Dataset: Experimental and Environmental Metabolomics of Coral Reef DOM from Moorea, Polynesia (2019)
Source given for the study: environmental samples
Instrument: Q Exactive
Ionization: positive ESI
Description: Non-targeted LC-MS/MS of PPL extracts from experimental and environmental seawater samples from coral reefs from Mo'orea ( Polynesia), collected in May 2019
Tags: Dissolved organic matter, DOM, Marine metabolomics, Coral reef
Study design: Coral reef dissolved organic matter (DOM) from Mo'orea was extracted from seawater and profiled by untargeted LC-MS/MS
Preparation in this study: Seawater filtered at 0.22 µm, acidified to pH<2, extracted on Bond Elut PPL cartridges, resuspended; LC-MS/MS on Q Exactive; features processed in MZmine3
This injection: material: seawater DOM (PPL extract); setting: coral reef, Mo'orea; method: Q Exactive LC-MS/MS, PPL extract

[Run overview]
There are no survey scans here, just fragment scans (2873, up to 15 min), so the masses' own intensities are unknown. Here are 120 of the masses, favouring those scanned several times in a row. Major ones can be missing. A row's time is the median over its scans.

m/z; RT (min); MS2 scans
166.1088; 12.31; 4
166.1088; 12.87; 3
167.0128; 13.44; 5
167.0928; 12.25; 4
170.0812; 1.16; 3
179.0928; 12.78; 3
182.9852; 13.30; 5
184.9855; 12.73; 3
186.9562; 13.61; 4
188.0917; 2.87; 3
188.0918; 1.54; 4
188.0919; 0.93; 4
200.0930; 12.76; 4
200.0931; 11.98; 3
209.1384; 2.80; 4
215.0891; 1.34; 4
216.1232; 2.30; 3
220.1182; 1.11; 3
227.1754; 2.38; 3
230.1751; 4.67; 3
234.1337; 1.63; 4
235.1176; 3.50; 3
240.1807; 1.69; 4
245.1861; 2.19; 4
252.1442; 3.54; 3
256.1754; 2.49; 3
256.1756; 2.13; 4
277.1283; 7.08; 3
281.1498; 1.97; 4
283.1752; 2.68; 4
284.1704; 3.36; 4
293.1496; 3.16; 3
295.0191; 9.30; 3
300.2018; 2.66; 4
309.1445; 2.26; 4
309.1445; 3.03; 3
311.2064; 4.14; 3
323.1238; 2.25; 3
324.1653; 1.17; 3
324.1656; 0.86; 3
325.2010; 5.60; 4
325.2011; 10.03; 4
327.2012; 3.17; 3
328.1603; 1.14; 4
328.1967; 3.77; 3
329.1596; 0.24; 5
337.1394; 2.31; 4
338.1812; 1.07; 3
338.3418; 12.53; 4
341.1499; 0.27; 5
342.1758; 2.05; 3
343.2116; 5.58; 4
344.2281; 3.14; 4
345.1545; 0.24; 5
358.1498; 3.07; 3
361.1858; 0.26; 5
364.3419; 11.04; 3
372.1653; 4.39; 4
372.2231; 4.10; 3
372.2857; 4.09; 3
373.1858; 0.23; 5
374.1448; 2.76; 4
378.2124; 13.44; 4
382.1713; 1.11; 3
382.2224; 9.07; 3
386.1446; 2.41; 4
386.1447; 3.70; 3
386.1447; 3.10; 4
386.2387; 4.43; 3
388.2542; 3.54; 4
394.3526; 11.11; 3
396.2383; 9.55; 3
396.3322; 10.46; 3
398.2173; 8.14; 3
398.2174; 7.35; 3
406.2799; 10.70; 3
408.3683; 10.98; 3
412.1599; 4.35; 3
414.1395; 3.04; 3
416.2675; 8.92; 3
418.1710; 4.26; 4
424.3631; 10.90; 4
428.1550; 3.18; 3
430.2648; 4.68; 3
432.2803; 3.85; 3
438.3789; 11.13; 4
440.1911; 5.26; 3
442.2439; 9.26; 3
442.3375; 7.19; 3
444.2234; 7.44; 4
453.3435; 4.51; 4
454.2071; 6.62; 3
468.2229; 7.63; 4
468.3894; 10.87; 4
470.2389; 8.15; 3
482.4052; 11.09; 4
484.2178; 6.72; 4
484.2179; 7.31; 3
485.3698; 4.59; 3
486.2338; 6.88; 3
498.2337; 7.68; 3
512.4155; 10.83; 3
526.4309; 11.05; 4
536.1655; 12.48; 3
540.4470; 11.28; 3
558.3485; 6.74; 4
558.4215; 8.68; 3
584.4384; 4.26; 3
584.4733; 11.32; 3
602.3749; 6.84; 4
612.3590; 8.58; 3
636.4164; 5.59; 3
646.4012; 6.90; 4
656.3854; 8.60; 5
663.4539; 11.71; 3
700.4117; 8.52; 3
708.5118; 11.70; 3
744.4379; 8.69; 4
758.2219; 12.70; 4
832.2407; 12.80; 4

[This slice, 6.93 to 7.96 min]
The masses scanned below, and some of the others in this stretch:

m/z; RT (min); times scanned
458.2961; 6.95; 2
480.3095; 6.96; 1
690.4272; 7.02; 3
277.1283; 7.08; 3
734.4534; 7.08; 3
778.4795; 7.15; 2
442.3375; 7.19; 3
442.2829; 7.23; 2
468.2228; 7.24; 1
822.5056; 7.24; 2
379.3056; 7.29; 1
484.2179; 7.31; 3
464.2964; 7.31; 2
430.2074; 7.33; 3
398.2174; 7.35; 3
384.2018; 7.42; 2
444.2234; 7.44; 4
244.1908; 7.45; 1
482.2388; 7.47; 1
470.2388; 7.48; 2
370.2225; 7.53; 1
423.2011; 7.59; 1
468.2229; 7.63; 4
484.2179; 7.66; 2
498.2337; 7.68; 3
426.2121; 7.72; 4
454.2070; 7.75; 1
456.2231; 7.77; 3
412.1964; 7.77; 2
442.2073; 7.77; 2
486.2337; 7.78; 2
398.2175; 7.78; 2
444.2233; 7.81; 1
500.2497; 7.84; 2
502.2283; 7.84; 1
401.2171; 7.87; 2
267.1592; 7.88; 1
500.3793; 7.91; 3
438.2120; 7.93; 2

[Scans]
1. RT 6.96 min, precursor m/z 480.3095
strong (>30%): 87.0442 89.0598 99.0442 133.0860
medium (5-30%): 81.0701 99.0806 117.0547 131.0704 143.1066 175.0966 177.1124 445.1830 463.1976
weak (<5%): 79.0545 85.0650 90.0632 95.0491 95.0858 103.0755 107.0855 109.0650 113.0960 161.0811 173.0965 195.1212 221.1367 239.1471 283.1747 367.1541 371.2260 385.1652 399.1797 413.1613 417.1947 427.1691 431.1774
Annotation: By mass alone: 143.1066 C8H15O2+, 133.0860 C6H13O3+, 131.0704 C6H11O3+, 117.0547 C5H9O3+, 99.0806 C6H11O+, 99.0442 C5H7O2+, 89.0598 C4H9O2+, 87.0442 C4H7O2+, 81.0701 C6H9+. Often a marker: 133.0860 (polyethylene glycol unit), 89.0598 (polyethylene glycol unit); isomers are possible. Candidate ion formulas, none certain: C23H47NO7P+ 0.09. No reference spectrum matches.

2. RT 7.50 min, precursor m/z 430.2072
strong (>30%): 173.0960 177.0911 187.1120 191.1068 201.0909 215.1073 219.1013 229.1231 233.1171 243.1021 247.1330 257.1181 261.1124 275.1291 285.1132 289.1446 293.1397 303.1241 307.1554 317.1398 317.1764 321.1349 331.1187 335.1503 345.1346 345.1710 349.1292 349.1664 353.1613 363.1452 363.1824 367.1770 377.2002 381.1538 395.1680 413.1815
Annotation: C20H32NO9+; most likely C20H28O9 as [M+NH4]+. No structure assigned.

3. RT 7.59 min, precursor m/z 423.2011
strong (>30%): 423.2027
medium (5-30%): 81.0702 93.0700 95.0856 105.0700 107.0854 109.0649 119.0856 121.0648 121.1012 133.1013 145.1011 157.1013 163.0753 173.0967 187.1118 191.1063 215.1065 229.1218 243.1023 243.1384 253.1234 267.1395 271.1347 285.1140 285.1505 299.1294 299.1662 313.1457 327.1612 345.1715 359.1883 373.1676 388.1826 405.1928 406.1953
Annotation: Ion formula probably C22H31O8+. (p = 0.81).
Peak formulas, by exact mass:
81.0702 = C6H9+
93.0700 = C7H9+
95.0856 = C7H11+
105.0700 = C8H9+
107.0854 = C8H11+
109.0649 = C7H9O+
119.0856 = C9H11+
121.0648 = C8H9O+
121.1012 = C9H13+
133.1013 = C10H13+
145.1011 = C11H13+
157.1013 = C12H13+
163.0753 = C10H11O2+
173.0967 = C12H13O+
187.1118 = C13H15O+
191.1063 = C12H15O2+
215.1065 = C14H15O2+
229.1218 = C15H17O2+ (C7H14O6 lost)
243.1023 = C15H15O3+ (C7H16O5 lost)
243.1384 = C16H19O2+ (C6H12O6 lost)
423.2027 = C22H31O8+ precursor

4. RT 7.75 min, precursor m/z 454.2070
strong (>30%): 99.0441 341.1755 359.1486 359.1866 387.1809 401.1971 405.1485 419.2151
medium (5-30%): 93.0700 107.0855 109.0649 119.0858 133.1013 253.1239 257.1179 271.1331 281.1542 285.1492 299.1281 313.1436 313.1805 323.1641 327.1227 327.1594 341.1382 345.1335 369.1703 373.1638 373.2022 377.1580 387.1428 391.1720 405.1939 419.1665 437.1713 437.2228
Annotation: C22H32NO9+; most likely C22H28O9 as [M+NH4]+. No structure assigned. (p = 0.92).
Peak formulas, by exact mass:
93.0700 = C7H9+
99.0441 = C5H7O2+
107.0855 = C8H11+
109.0649 = C7H9O+
119.0858 = C9H11+
133.1013 = C10H13+
257.1179 = C16H17O3+ (C6H15NO6 lost)
271.1331 = C17H19O3+ (C5H13NO6 lost)
281.1542 = C19H21O2+
285.1492 = C18H21O3+ (C4H11NO6 lost)
313.1436 = C19H21O4+
313.1805 = C20H25O3+ (C2H7NO6 lost)
323.1641 = C21H23O3+
327.1227 = C19H19O5+
327.1594 = C20H23O4+
341.1382 = C20H21O5+
341.1755 = C21H25O4+
345.1335 = C19H21O6+
359.1486 = C20H23O6+
359.1866 = C21H27O5+ (CH5NO4 lost)
373.1638 = C21H25O6+

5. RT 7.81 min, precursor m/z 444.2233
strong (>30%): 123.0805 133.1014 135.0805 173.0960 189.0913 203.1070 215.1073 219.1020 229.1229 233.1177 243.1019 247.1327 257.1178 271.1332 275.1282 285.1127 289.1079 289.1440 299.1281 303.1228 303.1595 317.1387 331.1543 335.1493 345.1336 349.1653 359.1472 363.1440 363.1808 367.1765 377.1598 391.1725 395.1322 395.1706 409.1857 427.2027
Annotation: C21H34NO9+; most likely C21H30O9 as [M+NH4]+. No structure assigned. (p = 0.95).
Peak formulas, by exact mass:
123.0805 = C8H11O+
133.1014 = C10H13+
135.0805 = C9H11O+
173.0960 = C12H13O+
189.0913 = C12H13O2+
203.1070 = C13H15O2+
215.1073 = C14H15O2+
219.1020 = C13H15O3+
229.1229 = C15H17O2+
233.1177 = C14H17O3+
243.1019 = C15H15O3+
247.1327 = C15H19O3+ (C6H15NO6 lost)
299.1281 = C18H19O4+
303.1595 = C18H23O4+
317.1387 = C18H21O5+
331.1543 = C19H23O5+
335.1493 = C18H23O6+
345.1336 = C19H21O6+
349.1653 = C19H25O6+
363.1440 = C19H23O7+
363.1808 = C20H27O6+
367.1765 = C19H27O7+ (C2H7NO2 lost)
377.1598 = C20H25O7+
395.1706 = C20H27O8+
409.1857 = C21H29O8+ (H2O + NH3 lost)

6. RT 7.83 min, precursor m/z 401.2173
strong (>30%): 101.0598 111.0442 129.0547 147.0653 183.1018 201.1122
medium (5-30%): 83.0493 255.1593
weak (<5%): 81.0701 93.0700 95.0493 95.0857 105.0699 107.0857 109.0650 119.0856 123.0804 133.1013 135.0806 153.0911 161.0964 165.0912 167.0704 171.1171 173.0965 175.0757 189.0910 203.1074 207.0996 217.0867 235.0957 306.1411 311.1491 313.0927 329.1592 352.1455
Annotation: The ion is C20H33O8+. (p = 1.00). Likely class: Carboxylic acids and derivatives.
Peak formulas, by exact mass:
83.0493 = C5H7O+
101.0598 = C5H9O2+
111.0442 = C6H7O2+
129.0547 = C6H9O3+
147.0653 = C6H11O4+
167.0704 = C9H11O3+
183.1018 = C10H15O3+
201.1122 = C10H17O4+
255.1593 = C14H23O4+ (C6H10O4 lost)

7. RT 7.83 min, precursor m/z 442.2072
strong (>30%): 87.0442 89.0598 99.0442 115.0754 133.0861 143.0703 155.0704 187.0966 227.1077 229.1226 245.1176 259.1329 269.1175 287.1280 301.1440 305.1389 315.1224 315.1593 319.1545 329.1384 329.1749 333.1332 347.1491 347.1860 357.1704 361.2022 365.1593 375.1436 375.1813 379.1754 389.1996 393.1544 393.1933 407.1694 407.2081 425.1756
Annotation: C21H32NO9+; most likely C21H28O9 as [M+NH4]+. No structure assigned. (p = 0.96).
Peak formulas, by exact mass:
87.0442 = C4H7O2+
89.0598 = C4H9O2+
99.0442 = C5H7O2+
115.0754 = C6H11O2+
133.0861 = C6H13O3+
143.0703 = C7H11O3+
155.0704 = C8H11O3+
187.0966 = C9H15O4+
227.1077 = C15H15O2+
229.1226 = C15H17O2+
245.1176 = C15H17O3+ (C6H15NO6 lost)
259.1329 = C16H19O3+ (C5H13NO6 lost)
301.1440 = C18H21O4+
305.1389 = C17H21O5+ (C4H11NO4 lost)
315.1224 = C18H19O5+
315.1593 = C19H23O4+
319.1545 = C18H23O5+ (C3H9NO4 lost)
329.1384 = C19H21O5+
329.1749 = C20H25O4+
333.1332 = C18H21O6+
347.1491 = C19H23O6+
347.1860 = C20H27O5+ (CH5NO4 lost)
365.1593 = C19H25O7+ (C2H7NO2 lost)
375.1436 = C20H23O7+
379.1754 = C20H27O7+ (CH5NO2 lost)
393.1544 = C20H25O8+
407.1694 = C21H27O8+ (H2O + NH3 lost)

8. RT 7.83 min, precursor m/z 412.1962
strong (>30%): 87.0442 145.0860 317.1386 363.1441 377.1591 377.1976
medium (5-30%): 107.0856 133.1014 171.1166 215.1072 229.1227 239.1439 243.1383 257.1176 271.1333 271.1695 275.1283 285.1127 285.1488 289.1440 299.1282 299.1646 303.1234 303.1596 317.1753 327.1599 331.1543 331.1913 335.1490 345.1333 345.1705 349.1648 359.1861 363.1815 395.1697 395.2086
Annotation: C20H30NO8+; most likely C20H26O8 as [M+NH4]+. No structure assigned. (p = 0.94).
Peak formulas, by exact mass:
87.0442 = C4H7O2+
107.0856 = C8H11+
133.1014 = C10H13+
145.0860 = C7H13O3+
171.1166 = C13H15+
215.1072 = C14H15O2+ (C6H15NO6 lost)
229.1227 = C15H17O2+ (C5H13NO6 lost)
239.1439 = C17H19O+
243.1383 = C16H19O2+ (C4H11NO6 lost)
271.1333 = C17H19O3+
271.1695 = C18H23O2+ (C2H7NO6 lost)
275.1283 = C16H19O4+ (C4H11NO4 lost)
285.1127 = C17H17O4+
285.1488 = C18H21O3+
289.1440 = C17H21O4+ (C3H9NO4 lost)
299.1282 = C18H19O4+
299.1646 = C19H23O3+
303.1234 = C17H19O5+
303.1596 = C18H23O4+ (C2H7NO4 lost)
317.1386 = C18H21O5+
317.1753 = C19H25O4+ (CH5NO4 lost)
331.1543 = C19H23O5+
335.1490 = C18H23O6+ (C2H7NO2 lost)
345.1333 = C19H21O6+
349.1648 = C19H25O6+ (CH5NO2 lost)
363.1441 = C19H23O7+
377.1591 = C20H25O7+ (H2O + NH3 lost)
395.1697 = C20H27O8+ (NH3 lost)

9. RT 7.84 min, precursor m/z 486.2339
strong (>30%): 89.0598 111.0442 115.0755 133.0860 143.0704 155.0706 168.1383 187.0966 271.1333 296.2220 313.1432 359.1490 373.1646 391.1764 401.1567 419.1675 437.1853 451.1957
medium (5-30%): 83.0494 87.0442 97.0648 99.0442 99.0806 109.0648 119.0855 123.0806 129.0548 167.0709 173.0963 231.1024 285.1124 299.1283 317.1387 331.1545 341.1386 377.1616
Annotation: The ion is C23H36NO10+. (p = 0.99).
Peak formulas, by exact mass:
83.0494 = C5H7O+
87.0442 = C4H7O2+
89.0598 = C4H9O2+
97.0648 = C6H9O+
99.0442 = C5H7O2+
99.0806 = C6H11O+
109.0648 = C7H9O+
111.0442 = C6H7O2+
115.0755 = C6H11O2+
119.0855 = C9H11+
123.0806 = C8H11O+
129.0548 = C6H9O3+
133.0860 = C6H13O3+
143.0704 = C7H11O3+
155.0706 = C8H11O3+
167.0709 = C9H11O3+
168.1383 = C10H18NO+
173.0963 = C12H13O+
187.0966 = C9H15O4+
231.1024 = C14H15O3+
296.2220 = C17H30NO3+ (C6H6O7 lost)
341.1386 = C20H21O5+
359.1490 = C20H23O6+
373.1646 = C21H25O6+
391.1764 = C21H27O7+
451.1957 = C23H31O9+ (H2O + NH3 lost)

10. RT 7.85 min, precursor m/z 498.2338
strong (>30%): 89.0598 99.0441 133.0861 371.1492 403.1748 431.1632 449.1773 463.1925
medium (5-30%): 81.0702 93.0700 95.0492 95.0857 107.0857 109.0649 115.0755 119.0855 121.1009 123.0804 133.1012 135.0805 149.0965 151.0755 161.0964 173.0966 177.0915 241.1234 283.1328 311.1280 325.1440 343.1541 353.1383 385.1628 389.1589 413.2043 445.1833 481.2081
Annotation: The ion is C24H36NO10+. (p = 1.00).
Peak formulas, by exact mass:
81.0702 = C6H9+
89.0598 = C4H9O2+
93.0700 = C7H9+
95.0492 = C6H7O+
95.0857 = C7H11+
99.0441 = C5H7O2+
107.0857 = C8H11+
109.0649 = C7H9O+
115.0755 = C6H11O2+
119.0855 = C9H11+
121.1009 = C9H13+
123.0804 = C8H11O+
133.0861 = C6H13O3+
133.1012 = C10H13+
135.0805 = C9H11O+
149.0965 = C10H13O+
151.0755 = C9H11O2+
161.0964 = C11H13O+
173.0966 = C12H13O+
177.0915 = C11H13O2+
241.1234 = C16H17O2+
353.1383 = C21H21O5+
371.1492 = C21H23O6+
389.1589 = C21H25O7+
403.1748 = C22H27O7+
413.2043 = C20H31NO8+•
481.2081 = C24H33O10+ (NH3 lost)

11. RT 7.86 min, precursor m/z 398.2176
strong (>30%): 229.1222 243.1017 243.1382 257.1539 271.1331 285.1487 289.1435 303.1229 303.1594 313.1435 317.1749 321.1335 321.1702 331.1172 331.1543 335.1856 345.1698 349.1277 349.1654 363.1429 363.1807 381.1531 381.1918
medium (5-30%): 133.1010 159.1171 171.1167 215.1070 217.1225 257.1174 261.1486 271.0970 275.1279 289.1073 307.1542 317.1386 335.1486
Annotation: C20H32NO7+; most likely C20H28O7 as [M+NH4]+. No structure assigned. (p = 0.99).
Peak formulas, by exact mass:
133.1010 = C10H13+
159.1171 = C12H15+
171.1167 = C13H15+
215.1070 = C14H15O2+
217.1225 = C14H17O2+ (C6H15NO5 lost)
257.1539 = C17H21O2+
261.1486 = C16H21O3+ (C4H11NO4 lost)
271.1331 = C17H19O3+
285.1487 = C18H21O3+
289.1435 = C17H21O4+
303.1229 = C17H19O5+
303.1594 = C18H23O4+
307.1542 = C17H23O5+ (C3H9NO2 lost)
313.1435 = C19H21O4+
317.1386 = C18H21O5+
317.1749 = C19H25O4+
321.1335 = C17H21O6+
321.1702 = C18H25O5+ (C2H7NO2 lost)
331.1543 = C19H23O5+
335.1486 = C18H23O6+
335.1856 = C19H27O5+ (CH5NO2 lost)
345.1698 = C20H25O5+ (2 H2O + NH3 lost)
349.1654 = C19H25O6+
363.1807 = C20H27O6+ (H2O + NH3 lost)
381.1918 = C20H29O7+ (NH3 lost)

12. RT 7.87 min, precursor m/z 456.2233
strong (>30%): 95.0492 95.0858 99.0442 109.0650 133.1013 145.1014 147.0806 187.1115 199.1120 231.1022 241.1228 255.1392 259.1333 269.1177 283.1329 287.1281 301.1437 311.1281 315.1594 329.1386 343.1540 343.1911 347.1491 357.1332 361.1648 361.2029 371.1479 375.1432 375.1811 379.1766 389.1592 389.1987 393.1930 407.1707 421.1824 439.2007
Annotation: C22H34NO9+; most likely C22H30O9 as [M+NH4]+. No structure assigned. (p = 0.95).
Peak formulas, by exact mass:
95.0492 = C6H7O+
95.0858 = C7H11+
99.0442 = C5H7O2+
109.0650 = C7H9O+
133.1013 = C10H13+
145.1014 = C11H13+
147.0806 = C10H11O+
187.1115 = C13H15O+
199.1120 = C14H15O+
231.1022 = C14H15O3+
241.1228 = C16H17O2+
259.1333 = C16H19O3+ (C6H15NO6 lost)
311.1281 = C19H19O4+
315.1594 = C19H23O4+
329.1386 = C19H21O5+
343.1540 = C20H23O5+
343.1911 = C21H27O4+
347.1491 = C19H23O6+
357.1332 = C20H21O6+
361.1648 = C20H25O6+
375.1432 = C20H23O7+
375.1811 = C21H27O6+
389.1592 = C21H25O7+
407.1707 = C21H27O8+

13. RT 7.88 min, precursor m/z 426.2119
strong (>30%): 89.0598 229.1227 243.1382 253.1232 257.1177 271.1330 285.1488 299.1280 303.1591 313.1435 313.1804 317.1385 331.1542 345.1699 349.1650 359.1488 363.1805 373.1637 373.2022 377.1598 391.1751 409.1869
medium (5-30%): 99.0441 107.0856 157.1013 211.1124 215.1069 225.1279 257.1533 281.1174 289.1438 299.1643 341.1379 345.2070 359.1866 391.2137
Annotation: C21H32NO8+; most likely C21H28O8 as [M+NH4]+. No structure assigned. (p = 0.94).
Peak formulas, by exact mass:
89.0598 = C4H9O2+
99.0441 = C5H7O2+
107.0856 = C8H11+
157.1013 = C12H13+
211.1124 = C15H15O+
215.1069 = C14H15O2+
225.1279 = C16H17O+
229.1227 = C15H17O2+ (C6H15NO6 lost)
243.1382 = C16H19O2+ (C5H13NO6 lost)
257.1533 = C17H21O2+ (C4H11NO6 lost)
281.1174 = C18H17O3+
285.1488 = C18H21O3+
289.1438 = C17H21O4+ (C4H11NO4 lost)
299.1280 = C18H19O4+
299.1643 = C19H23O3+
303.1591 = C18H23O4+ (C3H9NO4 lost)
313.1435 = C19H21O4+
313.1804 = C20H25O3+
317.1385 = C18H21O5+
331.1542 = C19H23O5+
341.1379 = C20H21O5+
345.1699 = C20H25O5+
349.1650 = C19H25O6+ (C2H7NO2 lost)
359.1488 = C20H23O6+
363.1805 = C20H27O6+ (CH5NO2 lost)
373.1637 = C21H25O6+ (2 H2O + NH3 lost)
377.1598 = C20H25O7+
391.1751 = C21H27O7+ (H2O + NH3 lost)
409.1869 = C21H29O8+ (NH3 lost)

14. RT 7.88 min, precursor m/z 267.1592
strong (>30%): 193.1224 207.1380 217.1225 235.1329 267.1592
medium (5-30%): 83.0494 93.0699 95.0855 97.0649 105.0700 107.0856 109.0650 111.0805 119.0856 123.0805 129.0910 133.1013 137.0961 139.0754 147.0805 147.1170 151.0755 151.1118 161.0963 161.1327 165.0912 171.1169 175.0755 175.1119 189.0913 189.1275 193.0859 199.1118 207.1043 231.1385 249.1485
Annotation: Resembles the [M+H]+ spectrum of Methyl jasmonate (CCC=CCC1C(=O)CCC1CC(=O)OC, m/z 225.1485); the precursor differs by +C2H2O. Formula C15H22O4, [M+H]+. The scaffold is a hypothesis.
Peak formulas, by exact mass:
83.0494 = C5H7O+ (C10H16O3 lost)
93.0699 = C7H9+ (C8H14O4 lost)
95.0855 = C7H11+ (C8H12O4 lost)
97.0649 = C6H9O+ (C9H14O3 lost)
105.0700 = C8H9+ (C7H14O4 lost)
107.0856 = C8H11+ (C7H12O4 lost)
109.0650 = C7H9O+ (C8H14O3 lost)
111.0805 = C7H11O+ (C8H12O3 lost)
119.0856 = C9H11+ (C6H12O4 lost)
123.0805 = C8H11O+ (C7H12O3 lost)
133.1013 = C10H13+ (C5H10O4 lost)
137.0961 = C9H13O+ (C6H10O3 lost)
139.0754 = C8H11O2+ (C7H12O2 lost)
147.0805 = C10H11O+ (C5H12O3 lost)
147.1170 = C11H15+ (C4H8O4 lost)
151.0755 = C9H11O2+ (C6H12O2 lost)
151.1118 = C10H15O+ (C5H8O3 lost)
161.0963 = C11H13O+ (C4H10O3 lost)
161.1327 = C12H17+ (C3H6O4 lost)
165.0912 = C10H13O2+ (C5H10O2 lost)
175.1119 = C12H15O+ (C3H8O3 lost)
189.1275 = C13H17O+ (C2H6O3 lost)
193.0859 = C11H13O3+ (C4H10O lost)
193.1224 = C12H17O2+ (C3H6O2 lost)
207.1380 = C13H19O2+ (C2H4O2 lost)
217.1225 = C14H17O2+
231.1385 = C15H19O2+ (2 H2O lost)
235.1329 = C14H19O3+ (CH4O lost)
249.1485 = C15H21O3+ (H2O lost)
267.1592 = C15H23O4+ precursor

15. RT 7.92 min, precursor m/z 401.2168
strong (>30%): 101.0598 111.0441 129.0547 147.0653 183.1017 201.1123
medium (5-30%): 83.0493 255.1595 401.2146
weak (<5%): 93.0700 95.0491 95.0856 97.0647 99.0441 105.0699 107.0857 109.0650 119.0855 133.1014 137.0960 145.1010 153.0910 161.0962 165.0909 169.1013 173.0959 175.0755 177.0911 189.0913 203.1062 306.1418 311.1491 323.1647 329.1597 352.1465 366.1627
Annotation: The ion is C20H33O8+. (p = 1.00). Likely class: Carboxylic acids and derivatives.
Peak formulas, by exact mass:
83.0493 = C5H7O+
101.0598 = C5H9O2+
111.0441 = C6H7O2+
129.0547 = C6H9O3+
147.0653 = C6H11O4+
183.1017 = C10H15O3+
201.1123 = C10H17O4+
255.1595 = C14H23O4+ (C6H10O4 lost)
401.2146 = C20H33O8+ precursor

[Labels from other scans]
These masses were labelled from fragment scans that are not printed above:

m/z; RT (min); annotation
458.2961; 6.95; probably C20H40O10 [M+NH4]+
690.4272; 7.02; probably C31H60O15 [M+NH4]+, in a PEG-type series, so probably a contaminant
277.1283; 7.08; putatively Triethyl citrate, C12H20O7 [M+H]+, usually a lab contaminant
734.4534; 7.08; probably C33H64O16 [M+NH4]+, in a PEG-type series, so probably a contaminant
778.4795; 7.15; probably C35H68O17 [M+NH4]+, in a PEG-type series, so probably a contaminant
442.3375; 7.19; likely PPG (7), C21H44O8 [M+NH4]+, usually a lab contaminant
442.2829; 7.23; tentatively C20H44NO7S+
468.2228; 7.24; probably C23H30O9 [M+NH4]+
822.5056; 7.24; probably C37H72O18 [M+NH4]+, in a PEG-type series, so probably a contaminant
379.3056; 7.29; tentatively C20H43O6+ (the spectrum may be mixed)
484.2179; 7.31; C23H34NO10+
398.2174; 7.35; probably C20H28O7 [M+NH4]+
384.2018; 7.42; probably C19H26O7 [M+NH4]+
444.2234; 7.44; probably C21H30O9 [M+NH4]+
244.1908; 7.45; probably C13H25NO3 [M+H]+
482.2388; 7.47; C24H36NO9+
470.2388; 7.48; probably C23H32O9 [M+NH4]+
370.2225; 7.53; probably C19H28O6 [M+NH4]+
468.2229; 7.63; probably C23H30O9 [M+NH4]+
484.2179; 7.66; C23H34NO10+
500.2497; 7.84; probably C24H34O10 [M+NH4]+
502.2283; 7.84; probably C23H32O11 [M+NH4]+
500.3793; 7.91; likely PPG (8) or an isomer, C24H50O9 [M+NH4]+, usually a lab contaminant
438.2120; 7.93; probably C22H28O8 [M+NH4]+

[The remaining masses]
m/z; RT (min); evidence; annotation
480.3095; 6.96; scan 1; not assigned
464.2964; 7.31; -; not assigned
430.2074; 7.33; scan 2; probably C20H28O9 [M+NH4]+
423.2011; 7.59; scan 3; tentatively C22H31O8+
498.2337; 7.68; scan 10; C24H36NO10+
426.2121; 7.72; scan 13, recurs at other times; probably C21H28O8 [M+NH4]+ (perhaps background, or a peak's tail)
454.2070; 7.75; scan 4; probably C22H28O9 [M+NH4]+
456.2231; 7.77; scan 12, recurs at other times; probably C22H30O9 [M+NH4]+ (perhaps background, or a peak's tail)
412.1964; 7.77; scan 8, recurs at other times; probably C20H26O8 [M+NH4]+ (perhaps background, or a peak's tail)
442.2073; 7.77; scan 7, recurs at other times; probably C21H28O9 [M+NH4]+ (perhaps background, or a peak's tail)
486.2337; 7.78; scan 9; C23H36NO10+
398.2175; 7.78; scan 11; probably C20H28O7 [M+NH4]+
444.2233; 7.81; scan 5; probably C21H30O9 [M+NH4]+
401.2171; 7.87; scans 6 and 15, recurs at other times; C20H33O8+ (perhaps background, or a peak's tail)
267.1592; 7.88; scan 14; probably C15H22O4 [M+H]+